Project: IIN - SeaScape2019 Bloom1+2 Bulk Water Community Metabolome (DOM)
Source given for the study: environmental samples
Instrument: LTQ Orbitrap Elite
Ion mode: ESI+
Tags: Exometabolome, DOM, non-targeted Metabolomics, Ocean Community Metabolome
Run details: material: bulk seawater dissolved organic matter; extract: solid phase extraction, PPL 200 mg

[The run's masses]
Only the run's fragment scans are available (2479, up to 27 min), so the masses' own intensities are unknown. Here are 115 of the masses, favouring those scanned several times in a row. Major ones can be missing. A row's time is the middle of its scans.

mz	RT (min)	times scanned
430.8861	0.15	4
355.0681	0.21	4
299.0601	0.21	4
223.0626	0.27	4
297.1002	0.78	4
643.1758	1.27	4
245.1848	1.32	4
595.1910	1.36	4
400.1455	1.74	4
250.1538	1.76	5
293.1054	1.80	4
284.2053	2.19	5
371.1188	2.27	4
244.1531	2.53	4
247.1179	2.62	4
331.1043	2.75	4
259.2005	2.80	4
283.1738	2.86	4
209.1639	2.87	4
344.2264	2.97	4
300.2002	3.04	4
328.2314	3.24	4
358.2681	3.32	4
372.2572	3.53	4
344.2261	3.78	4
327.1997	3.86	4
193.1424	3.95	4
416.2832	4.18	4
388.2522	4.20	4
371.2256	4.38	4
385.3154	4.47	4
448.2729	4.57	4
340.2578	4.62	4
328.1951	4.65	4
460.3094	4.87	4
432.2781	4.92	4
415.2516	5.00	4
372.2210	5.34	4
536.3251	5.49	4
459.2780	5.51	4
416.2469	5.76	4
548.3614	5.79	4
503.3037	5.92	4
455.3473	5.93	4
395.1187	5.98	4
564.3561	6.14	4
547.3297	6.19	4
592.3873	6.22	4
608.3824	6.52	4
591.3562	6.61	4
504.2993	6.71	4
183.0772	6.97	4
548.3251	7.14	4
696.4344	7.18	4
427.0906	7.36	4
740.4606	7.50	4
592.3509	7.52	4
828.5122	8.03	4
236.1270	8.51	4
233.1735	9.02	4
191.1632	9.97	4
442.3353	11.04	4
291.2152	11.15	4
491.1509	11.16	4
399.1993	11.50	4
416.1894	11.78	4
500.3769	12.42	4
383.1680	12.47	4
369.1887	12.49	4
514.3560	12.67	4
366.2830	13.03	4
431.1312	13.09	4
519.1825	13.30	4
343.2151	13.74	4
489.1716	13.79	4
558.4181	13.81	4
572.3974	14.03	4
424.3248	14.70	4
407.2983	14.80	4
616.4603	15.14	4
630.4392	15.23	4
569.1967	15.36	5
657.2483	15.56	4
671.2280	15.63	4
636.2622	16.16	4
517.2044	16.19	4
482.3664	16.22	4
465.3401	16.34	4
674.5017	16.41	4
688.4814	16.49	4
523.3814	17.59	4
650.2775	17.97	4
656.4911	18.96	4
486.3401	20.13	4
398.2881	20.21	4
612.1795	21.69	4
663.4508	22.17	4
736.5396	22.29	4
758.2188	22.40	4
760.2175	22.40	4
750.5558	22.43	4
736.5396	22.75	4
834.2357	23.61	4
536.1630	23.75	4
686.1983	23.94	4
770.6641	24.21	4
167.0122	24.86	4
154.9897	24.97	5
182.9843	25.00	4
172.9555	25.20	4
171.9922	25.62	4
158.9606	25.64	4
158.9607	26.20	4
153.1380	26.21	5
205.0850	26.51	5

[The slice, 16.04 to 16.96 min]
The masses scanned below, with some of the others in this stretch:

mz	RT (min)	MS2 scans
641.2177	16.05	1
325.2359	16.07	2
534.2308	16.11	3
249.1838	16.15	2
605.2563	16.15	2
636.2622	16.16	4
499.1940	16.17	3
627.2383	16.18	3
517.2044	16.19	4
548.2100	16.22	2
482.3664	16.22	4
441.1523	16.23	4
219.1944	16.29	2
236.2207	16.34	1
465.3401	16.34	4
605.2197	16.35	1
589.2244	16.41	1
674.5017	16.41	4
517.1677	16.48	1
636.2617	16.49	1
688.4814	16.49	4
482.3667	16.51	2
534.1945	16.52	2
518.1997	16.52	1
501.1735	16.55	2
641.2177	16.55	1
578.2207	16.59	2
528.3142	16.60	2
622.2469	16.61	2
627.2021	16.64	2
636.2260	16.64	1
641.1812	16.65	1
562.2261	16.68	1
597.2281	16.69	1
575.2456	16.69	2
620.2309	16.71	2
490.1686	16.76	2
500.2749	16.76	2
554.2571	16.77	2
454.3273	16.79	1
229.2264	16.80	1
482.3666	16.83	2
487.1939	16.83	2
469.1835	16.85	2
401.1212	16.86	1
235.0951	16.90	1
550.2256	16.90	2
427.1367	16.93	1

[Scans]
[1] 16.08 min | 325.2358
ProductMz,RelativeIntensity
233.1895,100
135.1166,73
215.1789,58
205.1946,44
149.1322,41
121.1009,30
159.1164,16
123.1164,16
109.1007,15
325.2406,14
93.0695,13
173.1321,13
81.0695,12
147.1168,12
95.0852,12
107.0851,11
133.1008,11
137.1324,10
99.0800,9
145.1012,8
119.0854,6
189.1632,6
Probably MG 16:3, C19H32O4, as [M+H]+.
Peak assignments: m/z 81.0695 C6H9+; m/z 93.0695 C7H9+; m/z 95.0852 C7H11+; m/z 99.0800 C6H11O+; m/z 107.0851 C8H11+; m/z 109.1007 C8H13+; m/z 119.0854 C9H11+; m/z 121.1009 C9H13+; m/z 123.1164 C9H15+; m/z 133.1008 C10H13+; m/z 135.1166 C10H15+; m/z 137.1324 C10H17+; m/z 145.1012 C11H13+; m/z 147.1168 C11H15+; m/z 149.1322 C11H17+; m/z 159.1164 C12H15+; m/z 173.1321 C13H17+; m/z 189.1632 C14H21+; m/z 205.1946 C15H25+; m/z 215.1789 C16H23+; m/z 233.1895 C16H25O+ (loss of C3H8O3)

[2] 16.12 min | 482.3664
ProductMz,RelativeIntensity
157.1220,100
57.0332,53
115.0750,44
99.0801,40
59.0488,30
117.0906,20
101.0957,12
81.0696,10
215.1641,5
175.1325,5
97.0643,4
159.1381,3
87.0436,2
Ion C24H52NO8+, likely [M+NH4]+ of C24H48O8; structure open. Class: Organooxygen compounds.
Candidates for C24H48O8 [M+NH4]+, with the chance of each: 0.22 C=CCOCC(C)OCC(C)OCC(C)OCC(C)OCC(C)OCC(C)OCC(C)O (in silico); 0.78 something else
Peak assignments: m/z 57.0332 C3H5O+; m/z 59.0488 C3H7O+; m/z 81.0696 C6H9+; m/z 97.0643 C6H9O+; m/z 99.0801 C6H11O+; m/z 101.0957 C6H13O+; m/z 115.0750 C6H11O2+; m/z 117.0906 C6H13O2+; m/z 157.1220 C9H17O2+; m/z 175.1325 C9H19O3+; m/z 215.1641 C12H23O3+

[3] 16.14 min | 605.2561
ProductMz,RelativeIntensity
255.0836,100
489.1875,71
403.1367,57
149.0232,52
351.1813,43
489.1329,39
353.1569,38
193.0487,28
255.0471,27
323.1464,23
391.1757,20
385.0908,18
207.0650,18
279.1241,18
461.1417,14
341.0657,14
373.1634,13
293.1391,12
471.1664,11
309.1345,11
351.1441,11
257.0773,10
Tentative composition C31H41O12+. This scan alone may not settle the call.

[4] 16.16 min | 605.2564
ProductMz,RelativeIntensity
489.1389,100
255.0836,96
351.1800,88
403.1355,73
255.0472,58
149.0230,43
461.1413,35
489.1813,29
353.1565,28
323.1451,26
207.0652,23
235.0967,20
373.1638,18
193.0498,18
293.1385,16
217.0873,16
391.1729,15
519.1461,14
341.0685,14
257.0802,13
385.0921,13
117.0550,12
Tentative composition C31H41O12+. This scan alone may not settle the call.

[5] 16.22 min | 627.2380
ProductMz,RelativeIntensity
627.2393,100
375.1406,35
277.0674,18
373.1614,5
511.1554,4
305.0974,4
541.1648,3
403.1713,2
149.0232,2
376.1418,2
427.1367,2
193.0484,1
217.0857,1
Ion C31H40NaO12+, likely [M+Na]+ of C31H40O12; structure open.
Peak assignments: m/z 149.0232 C8H5O3+; m/z 277.0674 C12H14NaO6+; m/z 373.1614 C19H26NaO6+; m/z 375.1406 C18H24NaO7+; m/z 403.1713 C20H28NaO7+; m/z 427.1367 C23H23O8+; m/z 511.1554 C25H28NaO10+; m/z 541.1648 C26H30NaO11+ (loss of C5H10O); m/z 627.2393 C31H40NaO12+ (precursor)

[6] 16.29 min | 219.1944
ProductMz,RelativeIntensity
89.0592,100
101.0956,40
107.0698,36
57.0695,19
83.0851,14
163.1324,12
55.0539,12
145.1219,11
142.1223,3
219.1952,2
[M+H]+ of C12H26O3, probably 1-[2-(2-butoxyethoxy)ethoxy]butane, CCCCOCCOCCOCCCC. Class: Organooxygen compounds.
Candidates for C12H26O3 [M+H]+, with the chance of each: 0.72 1-[2-(2-butoxyethoxy)ethoxy]butane, CCCCOCCOCCOCCCC; 0.28 something else
Peak assignments: m/z 55.0539 C4H7+; m/z 57.0695 C4H9+; m/z 83.0851 C6H11+; m/z 101.0956 C6H13O+; m/z 107.0698 C4H11O3+; m/z 145.1219 C8H17O2+ (loss of C4H10O); m/z 163.1324 C8H19O3+ (loss of C4H8); m/z 219.1952 C12H27O3+ (precursor)

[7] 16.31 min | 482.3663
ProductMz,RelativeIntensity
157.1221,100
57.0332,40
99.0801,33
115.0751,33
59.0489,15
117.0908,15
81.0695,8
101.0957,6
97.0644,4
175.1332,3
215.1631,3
Ion C24H52NO8+, likely [M+NH4]+ of C24H48O8; structure open. Class: Organooxygen compounds.
Candidates for C24H48O8 [M+NH4]+, with the chance of each: 0.22 C=CCOCC(C)OCC(C)OCC(C)OCC(C)OCC(C)OCC(C)OCC(C)O (in silico); 0.78 something else
Peak assignments: m/z 57.0332 C3H5O+; m/z 59.0489 C3H7O+; m/z 81.0695 C6H9+; m/z 97.0644 C6H9O+; m/z 99.0801 C6H11O+; m/z 101.0957 C6H13O+; m/z 115.0751 C6H11O2+; m/z 117.0908 C6H13O2+; m/z 157.1221 C9H17O2+

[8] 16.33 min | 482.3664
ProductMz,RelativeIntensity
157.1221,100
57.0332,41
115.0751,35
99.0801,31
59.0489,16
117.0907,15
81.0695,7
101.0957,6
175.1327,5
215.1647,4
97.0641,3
Ion C24H52NO8+, likely [M+NH4]+ of C24H48O8; structure open. Class: Organooxygen compounds.
Candidates for C24H48O8 [M+NH4]+, with the chance of each: 0.22 C=CCOCC(C)OCC(C)OCC(C)OCC(C)OCC(C)OCC(C)OCC(C)O (in silico); 0.78 something else
Peak assignments: m/z 57.0332 C3H5O+; m/z 59.0489 C3H7O+; m/z 81.0695 C6H9+; m/z 99.0801 C6H11O+; m/z 101.0957 C6H13O+; m/z 115.0751 C6H11O2+; m/z 117.0907 C6H13O2+; m/z 157.1221 C9H17O2+; m/z 175.1327 C9H19O3+

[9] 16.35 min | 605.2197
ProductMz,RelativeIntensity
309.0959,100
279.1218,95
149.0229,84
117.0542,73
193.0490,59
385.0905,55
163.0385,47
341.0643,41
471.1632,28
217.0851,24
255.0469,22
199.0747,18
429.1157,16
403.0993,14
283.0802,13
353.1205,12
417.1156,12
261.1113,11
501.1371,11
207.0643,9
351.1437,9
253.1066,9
Ion C30H37O13+, likely [M+H]+ of C30H36O13; structure open.
Peak assignments: m/z 117.0542 C5H9O3+; m/z 149.0229 C8H5O3+; m/z 163.0385 C9H7O3+; m/z 193.0490 C10H9O4+; m/z 199.0747 C13H11O2+; m/z 207.0643 C11H11O4+; m/z 217.0851 C13H13O3+; m/z 253.1066 C13H17O5+; m/z 261.1113 C15H17O4+; m/z 279.1218 C15H19O5+; m/z 283.0802 C13H15O7+; m/z 309.0959 C15H17O7+; m/z 341.0643 C18H13O7+; m/z 351.1437 C18H23O7+; m/z 385.0905 C20H17O8+; m/z 417.1156 C21H21O9+; m/z 429.1157 C22H21O9+; m/z 471.1632 C25H27O9+; m/z 501.1371 C25H25O11+

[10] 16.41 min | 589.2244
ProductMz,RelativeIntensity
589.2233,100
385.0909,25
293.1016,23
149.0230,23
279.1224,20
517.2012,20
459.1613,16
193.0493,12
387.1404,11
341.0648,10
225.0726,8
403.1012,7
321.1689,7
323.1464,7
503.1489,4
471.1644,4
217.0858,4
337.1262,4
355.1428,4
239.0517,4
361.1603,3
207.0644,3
Ion C28H38NaO12+, likely [M+Na]+ of C28H38O12; structure open. This scan alone may not settle the call.
Peak assignments: m/z 149.0230 C8H5O3+; m/z 193.0493 C10H9O4+; m/z 207.0644 C11H11O4+; m/z 217.0858 C13H13O3+; m/z 225.0726 C9H14NaO5+; m/z 239.0517 C9H12NaO6+; m/z 279.1224 C15H19O5+; m/z 293.1016 C15H17O6+; m/z 321.1689 C18H25O5+; m/z 323.1464 C15H24NaO6+; m/z 337.1262 C17H21O7+; m/z 361.1603 C18H26NaO6+; m/z 387.1404 C19H24NaO7+; m/z 403.1012 C20H19O9+; m/z 459.1613 C22H28NaO9+; m/z 471.1644 C25H27O9+; m/z 517.2012 C25H34NaO10+ (loss of C3H4O2); m/z 589.2233 C28H38NaO12+ (precursor)

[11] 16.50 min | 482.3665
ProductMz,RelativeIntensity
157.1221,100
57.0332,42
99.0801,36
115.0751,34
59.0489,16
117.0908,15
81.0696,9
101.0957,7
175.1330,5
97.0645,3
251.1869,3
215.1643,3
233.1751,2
Ion C24H52NO8+, likely [M+NH4]+ of C24H48O8; structure open. Class: Organooxygen compounds.
Candidates for C24H48O8 [M+NH4]+, with the chance of each: 0.22 C=CCOCC(C)OCC(C)OCC(C)OCC(C)OCC(C)OCC(C)OCC(C)O (in silico); 0.78 something else
Peak assignments: m/z 57.0332 C3H5O+; m/z 59.0489 C3H7O+; m/z 81.0696 C6H9+; m/z 99.0801 C6H11O+; m/z 101.0957 C6H13O+; m/z 115.0751 C6H11O2+; m/z 117.0908 C6H13O2+; m/z 157.1221 C9H17O2+; m/z 175.1330 C9H19O3+

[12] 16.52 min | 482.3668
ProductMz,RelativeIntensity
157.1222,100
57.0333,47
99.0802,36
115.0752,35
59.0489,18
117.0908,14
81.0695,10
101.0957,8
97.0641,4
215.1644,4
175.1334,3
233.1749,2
Ion C24H52NO8+, likely [M+NH4]+ of C24H48O8; structure open. Class: Organooxygen compounds.
Candidates for C24H48O8 [M+NH4]+, with the chance of each: 0.22 C=CCOCC(C)OCC(C)OCC(C)OCC(C)OCC(C)OCC(C)OCC(C)O (in silico); 0.78 something else
Peak assignments: m/z 57.0333 C3H5O+; m/z 59.0489 C3H7O+; m/z 81.0695 C6H9+; m/z 97.0641 C6H9O+; m/z 99.0802 C6H11O+; m/z 101.0957 C6H13O+; m/z 115.0752 C6H11O2+; m/z 117.0908 C6H13O2+; m/z 157.1222 C9H17O2+

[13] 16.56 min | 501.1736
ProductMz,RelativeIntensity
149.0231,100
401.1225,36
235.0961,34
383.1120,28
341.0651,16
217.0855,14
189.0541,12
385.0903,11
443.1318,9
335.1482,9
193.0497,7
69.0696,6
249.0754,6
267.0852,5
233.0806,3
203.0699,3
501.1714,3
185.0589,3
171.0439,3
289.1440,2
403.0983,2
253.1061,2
Ion C26H29O10+, likely [M+H]+ of C26H28O10; structure open.
Peak assignments: m/z 69.0696 C5H9+; m/z 149.0231 C8H5O3+; m/z 189.0541 C11H9O3+; m/z 193.0497 C10H9O4+; m/z 217.0855 C13H13O3+; m/z 235.0961 C13H15O4+; m/z 249.0754 C13H13O5+; m/z 267.0852 C13H15O6+; m/z 335.1482 C18H23O6+; m/z 341.0651 C18H13O7+; m/z 383.1120 C21H19O7+; m/z 385.0903 C20H17O8+; m/z 401.1225 C21H21O8+; m/z 443.1318 C23H23O9+ (loss of C3H6O); m/z 501.1714 C26H29O10+ (precursor)

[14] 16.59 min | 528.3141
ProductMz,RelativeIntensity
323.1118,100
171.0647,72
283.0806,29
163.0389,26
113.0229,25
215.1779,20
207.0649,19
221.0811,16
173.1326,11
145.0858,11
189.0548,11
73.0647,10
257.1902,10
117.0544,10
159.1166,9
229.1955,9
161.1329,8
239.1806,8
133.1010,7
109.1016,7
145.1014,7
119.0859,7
Low-mass fragments fit 171.0647 C8H11O4+, 159.1166 C12H15+, 145.0858 C7H13O3+, 133.1010 C10H13+, 117.0544 C5H9O3+, 113.0229 C5H5O3+, 73.0647 C4H9O+.

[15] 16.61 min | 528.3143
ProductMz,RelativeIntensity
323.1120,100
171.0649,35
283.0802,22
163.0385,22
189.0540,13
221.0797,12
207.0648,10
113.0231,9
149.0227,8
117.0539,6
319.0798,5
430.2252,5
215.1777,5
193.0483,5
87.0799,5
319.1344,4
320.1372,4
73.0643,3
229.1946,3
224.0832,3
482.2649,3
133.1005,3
Low-mass fragments fit 171.0649 C8H11O4+, 117.0539 C5H9O3+, 113.0231 C5H5O3+.

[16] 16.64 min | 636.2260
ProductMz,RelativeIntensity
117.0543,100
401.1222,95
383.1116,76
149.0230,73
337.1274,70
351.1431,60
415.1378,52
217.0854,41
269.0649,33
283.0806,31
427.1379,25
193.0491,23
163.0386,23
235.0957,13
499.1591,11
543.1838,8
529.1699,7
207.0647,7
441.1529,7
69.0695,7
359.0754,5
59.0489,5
Ion C30H38NO14+, likely [M+NH4]+ of C30H34O14; structure open. This ion alone may not settle the call.
Peak assignments: m/z 59.0489 C3H7O+; m/z 69.0695 C5H9+; m/z 117.0543 C5H9O3+; m/z 149.0230 C8H5O3+; m/z 163.0386 C9H7O3+; m/z 193.0491 C10H9O4+; m/z 207.0647 C11H11O4+; m/z 217.0854 C13H13O3+; m/z 235.0957 C13H15O4+; m/z 269.0649 C12H13O7+; m/z 283.0806 C13H15O7+; m/z 337.1274 C17H21O7+; m/z 351.1431 C18H23O7+; m/z 359.0754 C18H15O8+; m/z 383.1116 C21H19O7+; m/z 401.1222 C21H21O8+; m/z 415.1378 C22H23O8+; m/z 427.1379 C23H23O8+; m/z 441.1529 C24H25O8+; m/z 499.1591 C26H27O10+; m/z 529.1699 C27H29O11+; m/z 543.1838 C28H31O11+ (loss of C2H7NO3)

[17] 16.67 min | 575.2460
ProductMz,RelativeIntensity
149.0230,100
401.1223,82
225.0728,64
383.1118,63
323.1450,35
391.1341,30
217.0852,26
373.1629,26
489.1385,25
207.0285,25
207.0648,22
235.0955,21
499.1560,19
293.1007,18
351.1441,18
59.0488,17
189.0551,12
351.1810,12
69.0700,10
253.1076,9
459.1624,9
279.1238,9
Tentative composition C28H40NaO11+. This scan alone may not settle the call.
Peak assignments: m/z 59.0488 C3H7O+; m/z 69.0700 C5H9+; m/z 149.0230 C8H5O3+; m/z 207.0285 C10H7O5+; m/z 207.0648 C11H11O4+; m/z 217.0852 C13H13O3+; m/z 225.0728 C9H14NaO5+; m/z 235.0955 C13H15O4+; m/z 293.1007 C15H17O6+; m/z 323.1450 C15H24NaO6+; m/z 373.1629 C21H25O6+; m/z 391.1341 C18H24NaO8+; m/z 459.1624 C22H28NaO9+

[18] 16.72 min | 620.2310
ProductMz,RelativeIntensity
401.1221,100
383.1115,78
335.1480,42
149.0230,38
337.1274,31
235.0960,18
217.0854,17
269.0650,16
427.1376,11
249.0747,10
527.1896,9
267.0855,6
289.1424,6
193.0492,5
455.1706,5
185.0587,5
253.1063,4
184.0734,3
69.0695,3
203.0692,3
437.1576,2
Ion C30H38NO13+, likely [M+NH4]+ of C30H34O13; structure open.
Peak assignments: m/z 149.0230 C8H5O3+; m/z 185.0587 C12H9O2+; m/z 193.0492 C10H9O4+; m/z 217.0854 C13H13O3+; m/z 235.0960 C13H15O4+; m/z 249.0747 C13H13O5+; m/z 253.1063 C13H17O5+; m/z 267.0855 C13H15O6+; m/z 269.0650 C12H13O7+; m/z 289.1424 C17H21O4+; m/z 335.1480 C18H23O6+; m/z 337.1274 C17H21O7+; m/z 383.1115 C21H19O7+; m/z 401.1221 C21H21O8+; m/z 427.1376 C23H23O8+; m/z 527.1896 C28H31O10+ (loss of C2H7NO3)

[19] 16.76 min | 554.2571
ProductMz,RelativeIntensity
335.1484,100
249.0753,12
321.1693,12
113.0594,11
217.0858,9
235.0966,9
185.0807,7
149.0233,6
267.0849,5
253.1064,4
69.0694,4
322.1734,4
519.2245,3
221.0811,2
Ion C27H40NO11+, likely [M+NH4]+ of C27H36O11; structure open.
Peak assignments: m/z 113.0594 C6H9O2+; m/z 149.0233 C8H5O3+; m/z 185.0807 C9H13O4+; m/z 217.0858 C13H13O3+; m/z 235.0966 C13H15O4+; m/z 249.0753 C13H13O5+; m/z 267.0849 C13H15O6+; m/z 321.1693 C18H25O5+; m/z 335.1484 C18H23O6+

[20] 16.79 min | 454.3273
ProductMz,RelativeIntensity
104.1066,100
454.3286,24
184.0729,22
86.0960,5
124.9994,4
Probably LPC O-14:0, C22H48NO6P, as [M+H]+.
Peak assignments: m/z 86.0960 C5H12N+; m/z 104.1066 C5H14NO+; m/z 184.0729 C5H15NO4P+; m/z 454.3286 C22H49NO6P+ (precursor)

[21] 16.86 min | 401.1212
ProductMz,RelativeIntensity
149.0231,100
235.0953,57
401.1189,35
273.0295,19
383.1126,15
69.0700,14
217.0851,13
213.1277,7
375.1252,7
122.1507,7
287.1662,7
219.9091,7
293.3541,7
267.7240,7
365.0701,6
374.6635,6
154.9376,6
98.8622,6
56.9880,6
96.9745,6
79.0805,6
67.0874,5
Tentative composition C21H21O8+. This scan alone may not settle the call.
Peak assignments: m/z 69.0700 C5H9+; m/z 149.0231 C8H5O3+; m/z 213.1277 C15H17O+; m/z 217.0851 C13H13O3+; m/z 235.0953 C13H15O4+; m/z 383.1126 C21H19O7+ (loss of H2O); m/z 401.1189 C21H21O8+ (precursor)

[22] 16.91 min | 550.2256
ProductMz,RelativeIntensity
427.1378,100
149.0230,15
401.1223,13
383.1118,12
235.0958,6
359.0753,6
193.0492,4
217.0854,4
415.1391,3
Ion C27H36NO11+, likely [M+NH4]+ of C27H32O11; structure open. Some main peaks are unassigned, so the spectrum may be mixed.

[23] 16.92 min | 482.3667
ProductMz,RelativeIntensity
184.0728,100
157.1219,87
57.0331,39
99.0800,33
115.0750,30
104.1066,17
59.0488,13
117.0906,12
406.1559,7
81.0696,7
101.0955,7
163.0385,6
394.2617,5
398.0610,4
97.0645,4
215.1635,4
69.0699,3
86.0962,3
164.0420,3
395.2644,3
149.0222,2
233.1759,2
Low-mass fragments fit 157.1219 C9H17O2+, 117.0906 C6H13O2+, 115.0750 C6H11O2+, 104.1066 C5H14NO+, 101.0955 C6H13O+, 99.0800 C6H11O+, 81.0696 C6H9+, 59.0488 C3H7O+, 57.0331 C3H5O+.

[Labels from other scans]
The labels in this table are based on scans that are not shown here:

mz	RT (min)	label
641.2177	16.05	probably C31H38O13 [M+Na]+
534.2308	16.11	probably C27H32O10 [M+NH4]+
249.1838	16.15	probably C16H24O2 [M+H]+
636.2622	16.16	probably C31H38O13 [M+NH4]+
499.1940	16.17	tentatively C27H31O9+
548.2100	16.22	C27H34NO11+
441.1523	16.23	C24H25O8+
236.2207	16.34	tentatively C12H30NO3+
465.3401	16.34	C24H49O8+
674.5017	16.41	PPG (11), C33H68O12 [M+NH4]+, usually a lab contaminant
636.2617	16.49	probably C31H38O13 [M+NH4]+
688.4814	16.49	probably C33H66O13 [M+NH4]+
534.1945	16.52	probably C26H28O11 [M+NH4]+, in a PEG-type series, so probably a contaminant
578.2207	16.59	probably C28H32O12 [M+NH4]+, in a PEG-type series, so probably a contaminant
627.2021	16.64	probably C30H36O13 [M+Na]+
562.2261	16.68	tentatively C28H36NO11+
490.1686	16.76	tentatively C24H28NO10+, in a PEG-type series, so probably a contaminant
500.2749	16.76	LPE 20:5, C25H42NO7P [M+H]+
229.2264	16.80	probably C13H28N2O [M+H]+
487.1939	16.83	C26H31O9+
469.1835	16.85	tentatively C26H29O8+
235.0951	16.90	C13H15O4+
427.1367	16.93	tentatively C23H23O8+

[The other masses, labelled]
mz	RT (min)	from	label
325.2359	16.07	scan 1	likely MG 16:3, C19H32O4 [M+H]+
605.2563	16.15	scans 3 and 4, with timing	probably [M+H]+ of the molecule that gives 627.2383 (C31H40O12)
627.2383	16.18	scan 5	probably C31H40O12 [M+Na]+
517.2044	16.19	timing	probably [M+H]+ of the molecule that gives 534.2308 (C27H32O10)
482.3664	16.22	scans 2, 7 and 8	probably C24H48O8 [M+NH4]+
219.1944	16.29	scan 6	likely 1-[2-(2-butoxyethoxy)ethoxy]butane, C12H26O3 [M+H]+, usually a lab contaminant
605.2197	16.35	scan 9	probably C30H36O13 [M+H]+
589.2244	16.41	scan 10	probably C28H38O12 [M+Na]+
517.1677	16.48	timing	probably [M+H]+ of the molecule that gives 534.1945 (C26H28O11), in a PEG-type series, so probably a contaminant
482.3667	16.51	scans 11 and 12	probably C24H48O8 [M+NH4]+
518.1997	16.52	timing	probably [M+NH4]+ of the molecule that gives 501.1735 (C26H28O10)
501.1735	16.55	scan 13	probably C26H28O10 [M+H]+
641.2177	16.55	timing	probably [M+Na]+ of the molecule that gives 636.2617 (C31H38O13)
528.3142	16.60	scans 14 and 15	not assigned
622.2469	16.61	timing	probably [M+NH4]+ of the molecule that gives 627.2021 (C30H36O13)
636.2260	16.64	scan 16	probably C30H34O14 [M+NH4]+
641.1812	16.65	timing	probably [M+Na]+ of the molecule that gives 636.2260 (C30H34O14)
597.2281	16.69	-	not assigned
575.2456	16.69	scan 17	tentatively C28H40NaO11+
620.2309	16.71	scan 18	probably C30H34O13 [M+NH4]+
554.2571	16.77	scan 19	probably C27H36O11 [M+NH4]+
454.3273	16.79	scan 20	likely LPC O-14:0, C22H48NO6P [M+H]+
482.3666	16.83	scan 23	not assigned
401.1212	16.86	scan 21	tentatively C21H21O8+
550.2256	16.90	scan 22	probably C27H32O11 [M+NH4]+ (the spectrum may be mixed)

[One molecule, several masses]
- At 16.11 min, 2 masses probably come from one molecule, C27H32O10: 534.2308 [M+NH4]+ and 517.2044 [M+H]+.
- At 16.18 min, 2 masses probably come from one molecule, C31H40O12: 627.2383 [M+Na]+ and 605.2563 [M+H]+.
- At 16.49 min, 2 masses probably come from one molecule, C31H38O13: 636.2617 [M+NH4]+ and 641.2177 [M+Na]+.
- At 16.52 min, 2 masses probably come from one molecule, C26H28O11, in a PEG-type series, so probably a contaminant: 534.1945 [M+NH4]+ and 517.1677 [M+H]+.
- At 16.55 min, 2 masses probably come from one molecule, C26H28O10: 501.1735 [M+H]+ and 518.1997 [M+NH4]+.
- At 16.64 min, 2 masses probably come from one molecule, C30H36O13: 627.2021 [M+Na]+ and 622.2469 [M+NH4]+.
- At 16.64 min, 2 masses probably come from one molecule, C30H34O14: 636.2260 [M+NH4]+ and 641.1812 [M+Na]+.